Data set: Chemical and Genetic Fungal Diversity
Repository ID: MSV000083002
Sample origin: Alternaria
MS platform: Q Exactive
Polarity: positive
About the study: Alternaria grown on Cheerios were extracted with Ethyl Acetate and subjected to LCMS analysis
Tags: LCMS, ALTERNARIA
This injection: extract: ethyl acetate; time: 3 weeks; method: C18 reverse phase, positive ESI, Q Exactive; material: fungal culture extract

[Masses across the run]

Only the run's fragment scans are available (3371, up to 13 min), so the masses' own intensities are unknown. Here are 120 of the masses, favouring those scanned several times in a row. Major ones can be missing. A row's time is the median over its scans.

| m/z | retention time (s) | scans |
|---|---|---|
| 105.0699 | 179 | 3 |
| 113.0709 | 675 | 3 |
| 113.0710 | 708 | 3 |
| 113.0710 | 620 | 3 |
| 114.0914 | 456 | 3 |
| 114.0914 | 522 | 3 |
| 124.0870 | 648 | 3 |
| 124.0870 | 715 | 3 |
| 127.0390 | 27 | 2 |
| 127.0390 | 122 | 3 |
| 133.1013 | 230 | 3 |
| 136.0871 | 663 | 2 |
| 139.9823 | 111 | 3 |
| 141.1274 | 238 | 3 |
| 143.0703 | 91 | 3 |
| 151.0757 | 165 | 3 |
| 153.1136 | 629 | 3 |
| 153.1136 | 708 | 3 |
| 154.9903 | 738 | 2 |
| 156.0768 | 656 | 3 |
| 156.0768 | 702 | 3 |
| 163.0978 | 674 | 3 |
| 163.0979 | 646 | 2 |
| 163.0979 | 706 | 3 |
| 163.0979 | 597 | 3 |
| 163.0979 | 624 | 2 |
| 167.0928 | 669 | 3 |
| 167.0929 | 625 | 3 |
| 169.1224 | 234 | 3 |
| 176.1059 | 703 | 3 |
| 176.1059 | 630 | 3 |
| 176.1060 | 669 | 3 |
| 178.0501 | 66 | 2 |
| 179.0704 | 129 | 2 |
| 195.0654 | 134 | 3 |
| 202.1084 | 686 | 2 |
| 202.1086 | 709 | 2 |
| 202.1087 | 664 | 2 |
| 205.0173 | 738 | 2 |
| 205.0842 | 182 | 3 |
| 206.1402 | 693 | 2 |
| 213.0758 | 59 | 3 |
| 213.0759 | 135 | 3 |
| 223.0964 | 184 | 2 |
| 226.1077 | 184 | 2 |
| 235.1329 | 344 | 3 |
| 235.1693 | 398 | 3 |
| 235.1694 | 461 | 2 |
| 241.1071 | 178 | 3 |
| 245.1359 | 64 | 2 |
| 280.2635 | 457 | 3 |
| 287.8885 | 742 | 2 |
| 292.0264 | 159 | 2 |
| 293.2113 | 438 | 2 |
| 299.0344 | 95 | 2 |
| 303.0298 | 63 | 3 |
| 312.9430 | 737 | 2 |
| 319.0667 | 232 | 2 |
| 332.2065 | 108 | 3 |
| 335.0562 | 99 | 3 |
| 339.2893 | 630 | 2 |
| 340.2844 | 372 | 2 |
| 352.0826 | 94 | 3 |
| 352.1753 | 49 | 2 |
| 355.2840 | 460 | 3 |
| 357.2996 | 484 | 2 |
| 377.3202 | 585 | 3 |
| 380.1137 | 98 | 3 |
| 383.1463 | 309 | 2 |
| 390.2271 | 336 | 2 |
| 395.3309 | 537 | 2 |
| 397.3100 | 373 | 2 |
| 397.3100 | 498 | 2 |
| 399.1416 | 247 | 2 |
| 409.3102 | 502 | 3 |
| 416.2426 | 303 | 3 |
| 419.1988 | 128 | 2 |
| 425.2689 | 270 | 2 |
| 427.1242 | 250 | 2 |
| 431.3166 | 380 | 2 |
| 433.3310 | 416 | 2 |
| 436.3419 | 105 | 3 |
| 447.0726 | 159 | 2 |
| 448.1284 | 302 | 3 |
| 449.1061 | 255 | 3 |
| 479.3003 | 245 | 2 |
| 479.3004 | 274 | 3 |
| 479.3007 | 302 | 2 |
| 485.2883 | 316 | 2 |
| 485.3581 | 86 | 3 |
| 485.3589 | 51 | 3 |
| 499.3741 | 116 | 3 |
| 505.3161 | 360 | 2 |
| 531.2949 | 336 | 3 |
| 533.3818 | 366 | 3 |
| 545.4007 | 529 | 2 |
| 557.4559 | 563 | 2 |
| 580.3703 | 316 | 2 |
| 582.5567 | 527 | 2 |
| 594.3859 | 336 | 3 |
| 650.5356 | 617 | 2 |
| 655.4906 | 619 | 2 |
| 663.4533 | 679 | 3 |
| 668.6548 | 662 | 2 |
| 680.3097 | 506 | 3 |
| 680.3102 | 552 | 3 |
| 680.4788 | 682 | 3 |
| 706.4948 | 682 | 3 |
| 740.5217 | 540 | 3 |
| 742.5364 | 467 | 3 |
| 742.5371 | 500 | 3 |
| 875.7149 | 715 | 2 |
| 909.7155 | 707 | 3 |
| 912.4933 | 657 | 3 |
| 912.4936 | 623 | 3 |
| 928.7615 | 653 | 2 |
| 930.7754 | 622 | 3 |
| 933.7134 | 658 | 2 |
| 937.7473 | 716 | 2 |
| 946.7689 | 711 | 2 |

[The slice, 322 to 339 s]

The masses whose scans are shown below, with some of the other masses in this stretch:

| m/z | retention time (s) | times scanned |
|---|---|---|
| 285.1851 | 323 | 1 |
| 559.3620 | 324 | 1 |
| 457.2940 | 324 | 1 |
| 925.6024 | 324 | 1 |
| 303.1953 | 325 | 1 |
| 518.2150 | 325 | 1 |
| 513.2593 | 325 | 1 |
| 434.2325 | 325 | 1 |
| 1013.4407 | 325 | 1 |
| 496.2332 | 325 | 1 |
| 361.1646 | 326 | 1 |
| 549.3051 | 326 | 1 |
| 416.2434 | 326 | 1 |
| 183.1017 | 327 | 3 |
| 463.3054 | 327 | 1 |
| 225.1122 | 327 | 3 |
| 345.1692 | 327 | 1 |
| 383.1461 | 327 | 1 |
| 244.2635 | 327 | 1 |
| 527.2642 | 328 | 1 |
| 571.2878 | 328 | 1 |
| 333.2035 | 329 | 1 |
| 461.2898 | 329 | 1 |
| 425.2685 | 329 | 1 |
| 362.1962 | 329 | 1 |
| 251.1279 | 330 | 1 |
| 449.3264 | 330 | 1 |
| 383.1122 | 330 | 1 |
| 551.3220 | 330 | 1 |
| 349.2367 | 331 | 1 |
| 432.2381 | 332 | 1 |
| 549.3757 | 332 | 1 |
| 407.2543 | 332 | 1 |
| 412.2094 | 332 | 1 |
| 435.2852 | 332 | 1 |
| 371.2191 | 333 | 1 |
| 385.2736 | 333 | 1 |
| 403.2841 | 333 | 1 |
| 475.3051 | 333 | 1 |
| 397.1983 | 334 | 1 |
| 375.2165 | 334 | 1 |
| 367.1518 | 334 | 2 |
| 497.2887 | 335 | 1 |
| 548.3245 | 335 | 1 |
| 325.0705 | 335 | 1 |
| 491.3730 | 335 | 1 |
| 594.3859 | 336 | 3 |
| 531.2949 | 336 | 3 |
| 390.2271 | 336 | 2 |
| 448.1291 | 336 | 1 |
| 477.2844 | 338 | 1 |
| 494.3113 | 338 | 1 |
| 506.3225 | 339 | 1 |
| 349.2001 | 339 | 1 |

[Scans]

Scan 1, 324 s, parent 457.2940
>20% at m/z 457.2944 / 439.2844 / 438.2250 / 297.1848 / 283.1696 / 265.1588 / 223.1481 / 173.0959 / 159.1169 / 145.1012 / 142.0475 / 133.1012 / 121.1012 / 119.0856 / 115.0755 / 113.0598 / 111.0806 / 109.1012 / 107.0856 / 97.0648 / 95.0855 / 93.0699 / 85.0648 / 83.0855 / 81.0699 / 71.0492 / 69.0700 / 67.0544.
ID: Composition C28H41O5+; not identified further.
Fragment ions:
  457.2944 C28H41O5+ precursor
  439.2844 C28H39O4+
  297.1848 C20H25O2+
  283.1696 C19H23O2+
  265.1588 C19H21O+
  223.1481 C17H19+
  173.0959 C12H13O+
  159.1169 C12H15+
  145.1012 C11H13+
  133.1012 C10H13+
  121.1012 C9H13+
  119.0856 C9H11+
  115.0755 C6H11O2+
  113.0598 C6H9O2+
  111.0806 C7H11O+
  109.1012 C8H13+
  107.0856 C8H11+
  97.0648 C6H9O+
  95.0855 C7H11+
  93.0699 C7H9+
  85.0648 C5H9O+
  83.0855 C6H11+
  81.0699 C6H9+
  71.0492 C4H7O+
  69.0700 C5H9+
  67.0544 C5H7+

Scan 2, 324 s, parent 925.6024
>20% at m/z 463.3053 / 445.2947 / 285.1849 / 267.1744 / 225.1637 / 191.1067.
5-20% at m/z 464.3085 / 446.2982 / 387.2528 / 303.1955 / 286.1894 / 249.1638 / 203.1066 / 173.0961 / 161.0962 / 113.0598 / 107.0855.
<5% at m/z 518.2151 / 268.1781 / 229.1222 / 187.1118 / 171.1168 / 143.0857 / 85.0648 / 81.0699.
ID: Composition C54H85O12+; not identified further. Class: Steroids and steroid derivatives.
Fragment ions:
  463.3053 C27H43O6+
  445.2947 C27H41O5+
  387.2528 C24H35O4+
  303.1955 C19H27O3+
  285.1849 C19H25O2+
  267.1744 C19H23O+
  249.1638 C19H21+
  229.1222 C15H17O2+
  225.1637 C17H21+
  203.1066 C13H15O2+
  191.1067 C12H15O2+
  187.1118 C13H15O+
  173.0961 C12H13O+
  171.1168 C13H15+
  161.0962 C11H13O+
  143.0857 C11H11+
  113.0598 C6H9O2+
  107.0855 C8H11+
  85.0648 C5H9O+
  81.0699 C6H9+

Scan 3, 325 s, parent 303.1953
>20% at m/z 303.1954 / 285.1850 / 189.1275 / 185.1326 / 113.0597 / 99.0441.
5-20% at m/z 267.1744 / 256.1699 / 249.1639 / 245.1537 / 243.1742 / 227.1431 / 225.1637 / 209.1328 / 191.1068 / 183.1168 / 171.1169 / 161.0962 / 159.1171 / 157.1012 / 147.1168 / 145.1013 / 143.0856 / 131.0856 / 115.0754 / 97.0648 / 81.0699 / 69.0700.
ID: Composition C19H27O3+; not identified further.
Fragment ions:
  303.1954 C19H27O3+ precursor
  285.1850 C19H25O2+
  267.1744 C19H23O+
  249.1639 C19H21+
  245.1537 C16H21O2+
  243.1742 C17H23O+
  227.1431 C16H19O+
  225.1637 C17H21+
  209.1328 C16H17+
  191.1068 C12H15O2+
  189.1275 C13H17O+
  185.1326 C14H17+
  183.1168 C14H15+
  171.1169 C13H15+
  161.0962 C11H13O+
  159.1171 C12H15+
  157.1012 C12H13+
  147.1168 C11H15+
  145.1013 C11H13+
  143.0856 C11H11+
  131.0856 C10H11+
  115.0754 C6H11O2+
  113.0597 C6H9O2+
  99.0441 C5H7O2+
  97.0648 C6H9O+
  81.0699 C6H9+
  69.0700 C5H9+

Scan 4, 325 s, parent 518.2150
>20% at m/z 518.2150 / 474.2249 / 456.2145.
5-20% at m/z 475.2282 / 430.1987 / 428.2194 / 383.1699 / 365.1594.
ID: Composition C28H33NNaO7+; not identified further. Class: Cytochalasans.
Fragment ions:
  518.2150 C28H33NNaO7+ precursor
  474.2249 C27H33NNaO5+
  456.2145 C27H31NNaO4+
  430.1987 C25H29NNaO4+
  428.2194 C26H31NNaO3+
  365.1594 C19H25O7+

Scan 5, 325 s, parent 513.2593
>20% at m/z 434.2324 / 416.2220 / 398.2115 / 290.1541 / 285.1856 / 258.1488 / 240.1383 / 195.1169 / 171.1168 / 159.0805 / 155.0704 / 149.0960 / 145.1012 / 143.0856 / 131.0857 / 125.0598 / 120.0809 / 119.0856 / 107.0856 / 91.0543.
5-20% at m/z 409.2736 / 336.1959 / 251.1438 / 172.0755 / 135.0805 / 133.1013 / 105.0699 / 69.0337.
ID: Formula C28H33NO7, ion [M+NH4]+. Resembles Cytochalasine (CC1CC=CC2C3OC3(C)C(C)C3C(Cc4ccccc4)NC(=O)C23OC(=O)OC=CC(C)(O)C1=O) but not peak for peak; possibly an isomer. Belongs to Cytochalasans.
Fragment ions:
  434.2324 C27H32NO4+
  416.2220 C27H30NO3+
  398.2115 C27H28NO2+
  336.1959 C22H26NO2+
  290.1541 C20H20NO+
  258.1488 C16H20NO2+
  251.1438 C18H19O+
  240.1383 C16H18NO+
  195.1169 C15H15+
  172.0755 C11H10NO+
  171.1168 C13H15+
  159.0805 C11H11O+
  155.0704 C8H11O3+
  145.1012 C11H13+
  143.0856 C11H11+
  131.0857 C10H11+
  125.0598 C7H9O2+
  120.0809 C8H10N+
  119.0856 C9H11+
  107.0856 C8H11+
  105.0699 C8H9+
  91.0543 C7H7+
  69.0337 C4H5O+

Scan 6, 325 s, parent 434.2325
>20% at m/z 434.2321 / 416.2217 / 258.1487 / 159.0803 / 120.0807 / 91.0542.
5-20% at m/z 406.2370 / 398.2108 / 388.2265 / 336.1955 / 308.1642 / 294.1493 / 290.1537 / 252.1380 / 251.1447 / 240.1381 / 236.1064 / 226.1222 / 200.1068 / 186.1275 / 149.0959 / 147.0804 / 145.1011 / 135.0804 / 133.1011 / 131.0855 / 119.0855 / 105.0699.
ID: Composition C27H32NO4+; not identified further. Possibly formed in the source.
Fragment ions:
  434.2321 C27H32NO4+ precursor
  416.2217 C27H30NO3+
  406.2370 C26H32NO3+
  398.2108 C27H28NO2+
  388.2265 C26H30NO2+
  336.1955 C22H26NO2+
  308.1642 C20H22NO2+
  294.1493 C19H20NO2+
  290.1537 C20H20NO+
  258.1487 C16H20NO2+
  252.1380 C17H18NO+
  240.1381 C16H18NO+
  236.1064 C16H14NO+
  226.1222 C15H16NO+
  200.1068 C13H14NO+
  186.1275 C13H16N+
  159.0803 C11H11O+
  149.0959 C10H13O+
  147.0804 C10H11O+
  145.1011 C11H13+
  135.0804 C9H11O+
  133.1011 C10H13+
  131.0855 C10H11+
  120.0807 C8H10N+
  119.0855 C9H11+
  105.0699 C8H9+
  91.0542 C7H7+

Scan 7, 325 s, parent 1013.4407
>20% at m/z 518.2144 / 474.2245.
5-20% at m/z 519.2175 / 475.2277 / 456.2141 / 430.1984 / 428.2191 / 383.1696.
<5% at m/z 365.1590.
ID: Elutes with scan 5, and the two masses fit one molecule, C28H33NO7, as [M+NH4]+ there and [2M+Na]+ here. So this ion is probably C56H66N2NaO14+.
Fragment ions:
  518.2144 C28H33NNaO7+
  474.2245 C27H33NNaO5+
  456.2141 C27H31NNaO4+
  430.1984 C25H29NNaO4+
  428.2191 C26H31NNaO3+
  383.1696 C19H27O8+
  365.1590 C19H25O7+

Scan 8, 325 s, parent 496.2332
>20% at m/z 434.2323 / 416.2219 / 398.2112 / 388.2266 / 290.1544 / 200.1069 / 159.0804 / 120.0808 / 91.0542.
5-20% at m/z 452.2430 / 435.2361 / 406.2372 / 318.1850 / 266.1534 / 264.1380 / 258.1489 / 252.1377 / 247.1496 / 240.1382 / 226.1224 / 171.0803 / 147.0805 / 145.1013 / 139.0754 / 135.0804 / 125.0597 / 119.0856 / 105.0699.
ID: Appears at about the same time as scan 5, and together they fit one molecule, C28H33NO7, as [M+NH4]+ there and [M+H]+ here. Level 3: C28H33NO7 | [M+H]+ | Cytochalasine or isomer | CC1CC=CC2C3OC3(C)C(C)C3C(Cc4ccccc4)NC(=O)C23OC(=O)OC=CC(C)(O)C1=O. Class: Alkaloids and derivatives / Cytochalasans.
Fragment ions:
  434.2323 C27H32NO4+
  416.2219 C27H30NO3+
  398.2112 C27H28NO2+
  318.1850 C22H24NO+
  290.1544 C20H20NO+
  264.1380 C18H18NO+
  258.1489 C16H20NO2+
  252.1377 C17H18NO+
  240.1382 C16H18NO+
  226.1224 C15H16NO+
  200.1069 C13H14NO+
  159.0804 C11H11O+
  147.0805 C10H11O+
  145.1013 C11H13+
  135.0804 C9H11O+
  125.0597 C7H9O2+
  120.0808 C8H10N+
  119.0856 C9H11+
  105.0699 C8H9+
  91.0542 C7H7+

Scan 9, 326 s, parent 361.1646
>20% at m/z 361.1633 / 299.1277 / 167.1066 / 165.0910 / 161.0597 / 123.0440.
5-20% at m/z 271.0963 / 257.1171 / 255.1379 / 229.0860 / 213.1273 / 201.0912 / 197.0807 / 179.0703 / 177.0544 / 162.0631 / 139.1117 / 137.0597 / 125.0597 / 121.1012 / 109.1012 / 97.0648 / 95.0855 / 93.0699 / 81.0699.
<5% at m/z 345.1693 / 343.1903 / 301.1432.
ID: Composition C20H25O6+; not identified further.
Fragment ions:
  361.1633 C20H25O6+ precursor
  301.1432 C18H21O4+
  299.1277 C18H19O4+
  271.0963 C16H15O4+
  257.1171 C16H17O3+
  255.1379 C17H19O2+
  229.0860 C14H13O3+
  213.1273 C15H17O+
  201.0912 C13H13O2+
  197.0807 C10H13O4+
  179.0703 C10H11O3+
  177.0544 C10H9O3+
  167.1066 C10H15O2+
  165.0910 C10H13O2+
  161.0597 C10H9O2+
  139.1117 C9H15O+
  137.0597 C8H9O2+
  125.0597 C7H9O2+
  123.0440 C7H7O2+
  121.1012 C9H13+
  109.1012 C8H13+
  97.0648 C6H9O+
  95.0855 C7H11+
  93.0699 C7H9+
  81.0699 C6H9+

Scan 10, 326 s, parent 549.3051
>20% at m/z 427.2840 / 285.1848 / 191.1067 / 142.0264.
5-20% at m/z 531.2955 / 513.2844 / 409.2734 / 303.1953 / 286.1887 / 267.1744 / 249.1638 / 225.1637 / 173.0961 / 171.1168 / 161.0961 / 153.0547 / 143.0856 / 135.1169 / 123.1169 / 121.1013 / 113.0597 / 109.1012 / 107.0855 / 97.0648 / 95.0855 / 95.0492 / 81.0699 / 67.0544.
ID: Best ion formula, uncertain: C30H45O9+.
Fragment ions:
  531.2955 C30H43O8+
  513.2844 C30H41O7+
  427.2840 C27H39O4+
  409.2734 C27H37O3+
  303.1953 C19H27O3+
  285.1848 C19H25O2+
  267.1744 C19H23O+
  249.1638 C19H21+
  225.1637 C17H21+
  191.1067 C12H15O2+
  173.0961 C12H13O+
  171.1168 C13H15+
  161.0961 C11H13O+
  153.0547 C8H9O3+
  143.0856 C11H11+
  142.0264 C6H6O4+•
  135.1169 C10H15+
  123.1169 C9H15+
  121.1013 C9H13+
  113.0597 C6H9O2+
  109.1012 C8H13+
  107.0855 C8H11+
  97.0648 C6H9O+
  95.0855 C7H11+
  95.0492 C6H7O+
  81.0699 C6H9+
  67.0544 C5H7+

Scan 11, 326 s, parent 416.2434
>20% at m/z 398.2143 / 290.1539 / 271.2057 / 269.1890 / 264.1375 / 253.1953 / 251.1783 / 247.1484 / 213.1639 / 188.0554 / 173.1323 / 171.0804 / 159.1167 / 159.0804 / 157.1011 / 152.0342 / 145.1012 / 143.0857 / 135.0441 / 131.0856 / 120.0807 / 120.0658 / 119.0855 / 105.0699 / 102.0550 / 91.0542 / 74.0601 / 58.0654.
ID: Ion C24H34NO5+, likely [M+H]+ of C24H33NO5; structure open. This scan alone may not settle the call.
Fragment ions:
  271.2057 C19H27O+
  253.1953 C19H25+
  213.1639 C16H21+
  188.0554 C7H10NO5+
  173.1323 C13H17+
  171.0804 C12H11O+
  159.1167 C12H15+
  159.0804 C11H11O+
  157.1011 C12H13+
  152.0342 C7H6NO3+
  145.1012 C11H13+
  143.0857 C11H11+
  135.0441 C8H7O2+
  131.0856 C10H11+
  120.0807 C8H10N+
  120.0658 C4H10NO3+
  119.0855 C9H11+
  105.0699 C8H9+
  102.0550 C4H8NO2+
  91.0542 C7H7+
  74.0601 C3H8NO+
  58.0654 C3H8N+

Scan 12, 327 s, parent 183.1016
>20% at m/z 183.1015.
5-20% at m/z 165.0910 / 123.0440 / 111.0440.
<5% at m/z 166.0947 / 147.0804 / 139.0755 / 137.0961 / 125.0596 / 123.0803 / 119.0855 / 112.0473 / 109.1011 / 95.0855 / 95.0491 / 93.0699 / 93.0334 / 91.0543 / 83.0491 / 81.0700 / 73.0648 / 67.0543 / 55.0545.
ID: Composition C10H15O3+; not identified further.
Fragment ions:
  183.1015 C10H15O3+ precursor
  165.0910 C10H13O2+
  147.0804 C10H11O+
  139.0755 C8H11O2+
  137.0961 C9H13O+
  125.0596 C7H9O2+
  123.0803 C8H11O+
  123.0440 C7H7O2+
  119.0855 C9H11+
  111.0440 C6H7O2+
  109.1011 C8H13+
  95.0855 C7H11+
  95.0491 C6H7O+
  93.0699 C7H9+
  93.0334 C6H5O+
  91.0543 C7H7+
  83.0491 C5H7O+
  81.0700 C6H9+
  73.0648 C4H9O+
  67.0543 C5H7+
  55.0545 C4H7+

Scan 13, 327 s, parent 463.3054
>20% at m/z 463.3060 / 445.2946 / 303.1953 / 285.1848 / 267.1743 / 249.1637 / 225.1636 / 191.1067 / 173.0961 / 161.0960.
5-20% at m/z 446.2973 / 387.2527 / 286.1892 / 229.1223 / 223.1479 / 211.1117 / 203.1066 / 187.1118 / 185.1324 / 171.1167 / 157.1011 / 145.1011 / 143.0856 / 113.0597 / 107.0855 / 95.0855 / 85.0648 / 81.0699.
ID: Composition C27H43O6+; not identified further. Class: Steroids and steroid derivatives.
Fragment ions:
  463.3060 C27H43O6+ precursor
  445.2946 C27H41O5+
  387.2527 C24H35O4+
  303.1953 C19H27O3+
  285.1848 C19H25O2+
  249.1637 C19H21+
  229.1223 C15H17O2+
  225.1636 C17H21+
  223.1479 C17H19+
  211.1117 C15H15O+
  203.1066 C13H15O2+
  191.1067 C12H15O2+
  187.1118 C13H15O+
  185.1324 C14H17+
  173.0961 C12H13O+
  171.1167 C13H15+
  161.0960 C11H13O+
  157.1011 C12H13+
  145.1011 C11H13+
  143.0856 C11H11+
  113.0597 C6H9O2+
  107.0855 C8H11+
  95.0855 C7H11+
  85.0648 C5H9O+
  81.0699 C6H9+

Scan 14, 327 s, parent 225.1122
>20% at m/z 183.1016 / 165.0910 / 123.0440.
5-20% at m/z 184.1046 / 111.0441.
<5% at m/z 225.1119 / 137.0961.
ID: Ion C12H17O4+, likely [M+H]+ of C12H16O4; structure open.
Fragment ions:
  225.1119 C12H17O4+ precursor
  183.1016 C10H15O3+
  165.0910 C10H13O2+
  137.0961 C9H13O+
  123.0440 C7H7O2+
  111.0441 C6H7O2+

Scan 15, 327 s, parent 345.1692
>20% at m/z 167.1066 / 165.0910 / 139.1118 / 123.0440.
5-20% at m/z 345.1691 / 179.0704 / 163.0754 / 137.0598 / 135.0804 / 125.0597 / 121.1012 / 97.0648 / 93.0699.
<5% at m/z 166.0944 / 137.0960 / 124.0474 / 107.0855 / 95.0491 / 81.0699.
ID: Composition C20H25O5+; not identified further.
Fragment ions:
  345.1691 C20H25O5+ precursor
  179.0704 C10H11O3+
  167.1066 C10H15O2+
  165.0910 C10H13O2+
  163.0754 C10H11O2+
  139.1118 C9H15O+
  137.0960 C9H13O+
  137.0598 C8H9O2+
  135.0804 C9H11O+
  125.0597 C7H9O2+
  123.0440 C7H7O2+
  121.1012 C9H13+
  107.0855 C8H11+
  97.0648 C6H9O+
  95.0491 C6H7O+
  93.0699 C7H9+
  81.0699 C6H9+

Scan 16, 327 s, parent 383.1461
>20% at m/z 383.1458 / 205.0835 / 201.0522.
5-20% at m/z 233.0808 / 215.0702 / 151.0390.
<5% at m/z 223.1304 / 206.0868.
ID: Ion C20H24NaO6+, likely [M+Na]+ of C20H24O6; structure open.
Fragment ions:
  383.1458 C20H24NaO6+ precursor
  233.0808 C13H13O4+
  215.0702 C13H11O3+
  205.0835 C10H14NaO3+
  201.0522 C10H10NaO3+
  151.0390 C8H7O3+

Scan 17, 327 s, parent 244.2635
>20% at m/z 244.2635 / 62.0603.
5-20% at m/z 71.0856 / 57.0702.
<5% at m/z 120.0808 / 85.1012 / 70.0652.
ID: Ion C15H34NO+, likely [M+H]+ of C15H33NO; structure open.
Structure candidates for C15H33NO [M+H]+, most likely first:
  2-(tridecan-2-ylamino)ethanol, CCCCCCCCCCCC(C)NCCO: 0.16
  not listed: 0.84
Fragment ions:
  244.2635 C15H34NO+ precursor
  85.1012 C6H13+
  71.0856 C5H11+
  70.0652 C4H8N+
  62.0603 C2H8NO+
  57.0702 C4H9+

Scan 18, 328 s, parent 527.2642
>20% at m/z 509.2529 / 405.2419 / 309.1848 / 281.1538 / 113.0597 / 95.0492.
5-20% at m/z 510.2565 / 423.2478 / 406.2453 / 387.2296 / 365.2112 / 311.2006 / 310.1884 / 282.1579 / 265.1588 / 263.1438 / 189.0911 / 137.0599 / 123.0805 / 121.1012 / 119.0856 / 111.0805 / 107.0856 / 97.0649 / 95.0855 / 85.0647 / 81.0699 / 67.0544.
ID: Composition C30H39O8+; not identified further.
Fragment ions:
  509.2529 C30H37O7+
  405.2419 C27H33O3+
  365.2112 C24H29O3+
  311.2006 C21H27O2+
  309.1848 C21H25O2+
  281.1538 C19H21O2+
  265.1588 C19H21O+
  263.1438 C19H19O+
  189.0911 C12H13O2+
  137.0599 C8H9O2+
  123.0805 C8H11O+
  121.1012 C9H13+
  119.0856 C9H11+
  113.0597 C6H9O2+
  111.0805 C7H11O+
  107.0856 C8H11+
  97.0649 C6H9O+
  95.0855 C7H11+
  95.0492 C6H7O+
  85.0647 C5H9O+
  81.0699 C6H9+
  67.0544 C5H7+

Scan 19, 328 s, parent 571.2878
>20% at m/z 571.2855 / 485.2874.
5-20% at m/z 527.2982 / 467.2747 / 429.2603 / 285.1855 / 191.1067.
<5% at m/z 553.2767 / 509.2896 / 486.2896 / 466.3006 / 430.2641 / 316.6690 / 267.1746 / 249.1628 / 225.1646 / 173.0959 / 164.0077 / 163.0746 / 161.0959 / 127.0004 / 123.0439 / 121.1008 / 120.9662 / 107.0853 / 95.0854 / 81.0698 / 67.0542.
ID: Ion C30H44NaO9+, likely [M+Na]+ of C30H44O9; structure open.
Fragment ions:
  571.2855 C30H44NaO9+ precursor
  553.2767 C30H42NaO8+
  527.2982 C29H44NaO7+
  485.2874 C27H42NaO6+
  429.2603 C24H38NaO5+
  285.1855 C19H25O2+
  267.1746 C19H23O+
  225.1646 C17H21+
  191.1067 C12H15O2+
  173.0959 C12H13O+
  163.0746 C10H11O2+
  161.0959 C11H13O+
  127.0004 C3H4NaO4+
  123.0439 C7H7O2+
  121.1008 C9H13+
  107.0853 C8H11+
  95.0854 C7H11+
  81.0698 C6H9+
  67.0542 C5H7+

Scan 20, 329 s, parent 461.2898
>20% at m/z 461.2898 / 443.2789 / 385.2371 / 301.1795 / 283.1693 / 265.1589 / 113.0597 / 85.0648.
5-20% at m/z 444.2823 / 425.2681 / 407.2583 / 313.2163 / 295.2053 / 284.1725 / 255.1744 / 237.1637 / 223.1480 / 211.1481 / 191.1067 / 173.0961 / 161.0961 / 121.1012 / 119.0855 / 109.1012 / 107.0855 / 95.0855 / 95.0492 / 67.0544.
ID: Composition C27H41O6+; not identified further.
Fragment ions:
  461.2898 C27H41O6+ precursor
  443.2789 C27H39O5+
  425.2681 C27H37O4+
  407.2583 C27H35O3+
  385.2371 C24H33O4+
  313.2163 C21H29O2+
  301.1795 C19H25O3+
  295.2053 C21H27O+
  283.1693 C19H23O2+
  255.1744 C18H23O+
  237.1637 C18H21+
  223.1480 C17H19+
  211.1481 C16H19+
  191.1067 C12H15O2+
  173.0961 C12H13O+
  161.0961 C11H13O+
  121.1012 C9H13+
  119.0855 C9H11+
  113.0597 C6H9O2+
  109.1012 C8H13+
  107.0855 C8H11+
  95.0855 C7H11+
  95.0492 C6H7O+
  85.0648 C5H9O+
  67.0544 C5H7+

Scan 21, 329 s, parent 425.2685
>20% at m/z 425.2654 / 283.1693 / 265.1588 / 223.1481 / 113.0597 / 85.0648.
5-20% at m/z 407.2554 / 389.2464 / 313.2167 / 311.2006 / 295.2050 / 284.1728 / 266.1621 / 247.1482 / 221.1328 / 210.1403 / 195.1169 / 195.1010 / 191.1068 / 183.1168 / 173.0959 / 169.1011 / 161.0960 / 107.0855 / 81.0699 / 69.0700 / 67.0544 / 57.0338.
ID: Composition C27H37O4+; not identified further.
Fragment ions:
  425.2654 C27H37O4+ precursor
  389.2464 C27H33O2+
  313.2167 C21H29O2+
  311.2006 C21H27O2+
  295.2050 C21H27O+
  283.1693 C19H23O2+
  265.1588 C19H21O+
  247.1482 C19H19+
  223.1481 C17H19+
  221.1328 C17H17+
  210.1403 C16H18+•
  195.1169 C15H15+
  195.1010 C11H15O3+
  191.1068 C12H15O2+
  183.1168 C14H15+
  173.0959 C12H13O+
  169.1011 C13H13+
  161.0960 C11H13O+
  113.0597 C6H9O2+
  107.0855 C8H11+
  85.0648 C5H9O+
  81.0699 C6H9+
  69.0700 C5H9+
  67.0544 C5H7+
  57.0338 C3H5O+

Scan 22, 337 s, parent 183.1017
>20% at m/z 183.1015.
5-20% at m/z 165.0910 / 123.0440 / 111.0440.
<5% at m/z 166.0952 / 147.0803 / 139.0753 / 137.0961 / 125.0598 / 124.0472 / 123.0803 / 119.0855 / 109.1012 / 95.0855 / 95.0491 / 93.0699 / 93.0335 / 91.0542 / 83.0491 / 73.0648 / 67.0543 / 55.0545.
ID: Composition C10H15O3+; not identified further.
Fragment ions:
  183.1015 C10H15O3+ precursor
  165.0910 C10H13O2+
  147.0803 C10H11O+
  139.0753 C8H11O2+
  137.0961 C9H13O+
  125.0598 C7H9O2+
  123.0803 C8H11O+
  123.0440 C7H7O2+
  119.0855 C9H11+
  111.0440 C6H7O2+
  109.1012 C8H13+
  95.0855 C7H11+
  95.0491 C6H7O+
  93.0699 C7H9+
  93.0335 C6H5O+
  91.0542 C7H7+
  83.0491 C5H7O+
  73.0648 C4H9O+
  67.0543 C5H7+
  55.0545 C4H7+

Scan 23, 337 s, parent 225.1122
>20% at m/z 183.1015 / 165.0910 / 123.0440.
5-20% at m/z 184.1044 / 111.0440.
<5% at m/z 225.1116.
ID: Ion C12H17O4+, likely [M+H]+ of C12H16O4; structure open.
Fragment ions:
  225.1116 C12H17O4+ precursor
  183.1015 C10H15O3+
  165.0910 C10H13O2+
  123.0440 C7H7O2+
  111.0440 C6H7O2+

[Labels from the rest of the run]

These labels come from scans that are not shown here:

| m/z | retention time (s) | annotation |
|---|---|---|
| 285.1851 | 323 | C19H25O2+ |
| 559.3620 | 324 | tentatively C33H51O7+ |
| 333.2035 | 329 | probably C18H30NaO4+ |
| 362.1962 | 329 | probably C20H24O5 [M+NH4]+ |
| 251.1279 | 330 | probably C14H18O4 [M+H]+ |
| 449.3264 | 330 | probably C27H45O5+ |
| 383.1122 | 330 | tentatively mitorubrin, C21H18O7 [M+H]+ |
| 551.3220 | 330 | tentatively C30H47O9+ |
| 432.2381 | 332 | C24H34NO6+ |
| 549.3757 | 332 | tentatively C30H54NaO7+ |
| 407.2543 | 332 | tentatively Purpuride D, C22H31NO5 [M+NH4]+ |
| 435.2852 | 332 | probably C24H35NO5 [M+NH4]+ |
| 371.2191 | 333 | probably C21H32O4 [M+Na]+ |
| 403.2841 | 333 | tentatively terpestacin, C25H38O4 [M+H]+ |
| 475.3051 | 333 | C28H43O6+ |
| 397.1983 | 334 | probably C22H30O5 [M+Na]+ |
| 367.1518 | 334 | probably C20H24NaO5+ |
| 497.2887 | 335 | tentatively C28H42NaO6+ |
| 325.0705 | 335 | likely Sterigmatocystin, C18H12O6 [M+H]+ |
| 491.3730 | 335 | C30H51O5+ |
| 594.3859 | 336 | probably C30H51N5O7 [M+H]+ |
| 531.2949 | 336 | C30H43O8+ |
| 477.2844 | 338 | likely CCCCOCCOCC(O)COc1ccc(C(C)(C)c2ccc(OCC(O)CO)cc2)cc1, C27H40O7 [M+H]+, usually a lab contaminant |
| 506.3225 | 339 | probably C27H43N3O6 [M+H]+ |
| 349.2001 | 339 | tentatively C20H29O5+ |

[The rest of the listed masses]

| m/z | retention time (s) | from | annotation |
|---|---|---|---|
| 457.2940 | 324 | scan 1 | C28H41O5+ |
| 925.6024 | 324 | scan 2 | C54H85O12+ |
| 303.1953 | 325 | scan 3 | C19H27O3+ |
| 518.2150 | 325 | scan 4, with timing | probably [M+Na]+ of the molecule that gives 496.2332 (tentatively Cytochalasine or an isomer) |
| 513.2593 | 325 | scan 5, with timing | probably [M+NH4]+ of the molecule that gives 496.2332 (tentatively Cytochalasine or an isomer) |
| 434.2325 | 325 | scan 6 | C27H32NO4+ |
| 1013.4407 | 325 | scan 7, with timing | probably [2M+Na]+ of the molecule that gives 496.2332 (tentatively Cytochalasine or an isomer) |
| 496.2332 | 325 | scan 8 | tentatively Cytochalasine or an isomer, C28H33NO7 [M+H]+ |
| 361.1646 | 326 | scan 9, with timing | probably [M+H]+ of the molecule that gives 383.1461 (C20H24O6) |
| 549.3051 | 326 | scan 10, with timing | probably [M+H]+ of the molecule that gives 571.2878 (C30H44O9) |
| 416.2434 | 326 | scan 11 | probably C24H33NO5 [M+H]+ |
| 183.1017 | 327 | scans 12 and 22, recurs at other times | C10H15O3+ (perhaps background, or a peak's tail) |
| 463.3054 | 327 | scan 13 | C27H43O6+ |
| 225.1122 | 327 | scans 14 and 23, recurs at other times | probably C12H16O4 [M+H]+ (perhaps background, or a peak's tail) |
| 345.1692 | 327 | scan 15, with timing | probably [M+H]+ of the molecule that gives 362.1962 (C20H24O5) |
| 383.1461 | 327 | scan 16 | probably C20H24O6 [M+Na]+ |
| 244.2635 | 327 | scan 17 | probably C15H33NO [M+H]+ |
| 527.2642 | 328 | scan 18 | C30H39O8+ |
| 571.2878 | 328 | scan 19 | probably C30H44O9 [M+Na]+ |
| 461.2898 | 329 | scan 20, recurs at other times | C27H41O6+ (perhaps background, or a peak's tail) |
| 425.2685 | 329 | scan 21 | C27H37O4+ |
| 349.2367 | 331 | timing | probably [M+H]+ of the molecule that gives 371.2191 (C21H32O4) |
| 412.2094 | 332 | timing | probably [M+Na]+ of the molecule that gives 407.2543 (tentatively Purpuride D) |
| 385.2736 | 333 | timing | probably [M+H-H2O]+ of the molecule that gives 403.2841 (tentatively terpestacin) |
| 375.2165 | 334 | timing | probably [M+H]+ of the molecule that gives 397.1983 (C22H30O5) |
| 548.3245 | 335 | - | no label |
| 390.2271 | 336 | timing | probably [M+H]+ of the molecule that gives 407.2543 (tentatively Purpuride D) |
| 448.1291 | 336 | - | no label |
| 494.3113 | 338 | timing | probably [M+NH4]+ of the molecule that gives 477.2844 (C27H40O7), usually a lab contaminant |

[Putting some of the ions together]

- At 325 s, 4 masses probably come from one molecule, tentatively Cytochalasine or an isomer (C28H33NO7): 496.2332 [M+H]+, 518.2150 [M+Na]+, 513.2593 [M+NH4]+ and 1013.4407 [2M+Na]+.
- At 327 s, 2 masses probably come from one molecule, C20H24O6: 383.1461 [M+Na]+ and 361.1646 [M+H]+.
- At 328 s, 2 masses probably come from one molecule, C30H44O9: 571.2878 [M+Na]+ and 549.3051 [M+H]+.
- At 329 s, 2 masses probably come from one molecule, C20H24O5: 362.1962 [M+NH4]+ and 345.1692 [M+H]+.
- At 332 s, 3 masses probably come from one molecule, tentatively Purpuride D (C22H31NO5): 407.2543 [M+NH4]+, 390.2271 [M+H]+ and 412.2094 [M+Na]+.
- At 333 s, 2 masses probably come from one molecule, C21H32O4: 371.2191 [M+Na]+ and 349.2367 [M+H]+.
- At 333 s, 2 masses probably come from one molecule, tentatively terpestacin (C25H38O4): 403.2841 [M+H]+ and 385.2736 [M+H-H2O]+.
- At 334 s, 2 masses probably come from one molecule, C22H30O5: 397.1983 [M+Na]+ and 375.2165 [M+H]+.
- At 338 s, 2 masses probably come from one molecule, likely CCCCOCCOCC(O)COc1ccc(C(C)(C)c2ccc(OCC(O)CO)cc2)cc1 (C27H40O7), usually a lab contaminant: 477.2844 [M+H]+ and 494.3113 [M+NH4]+.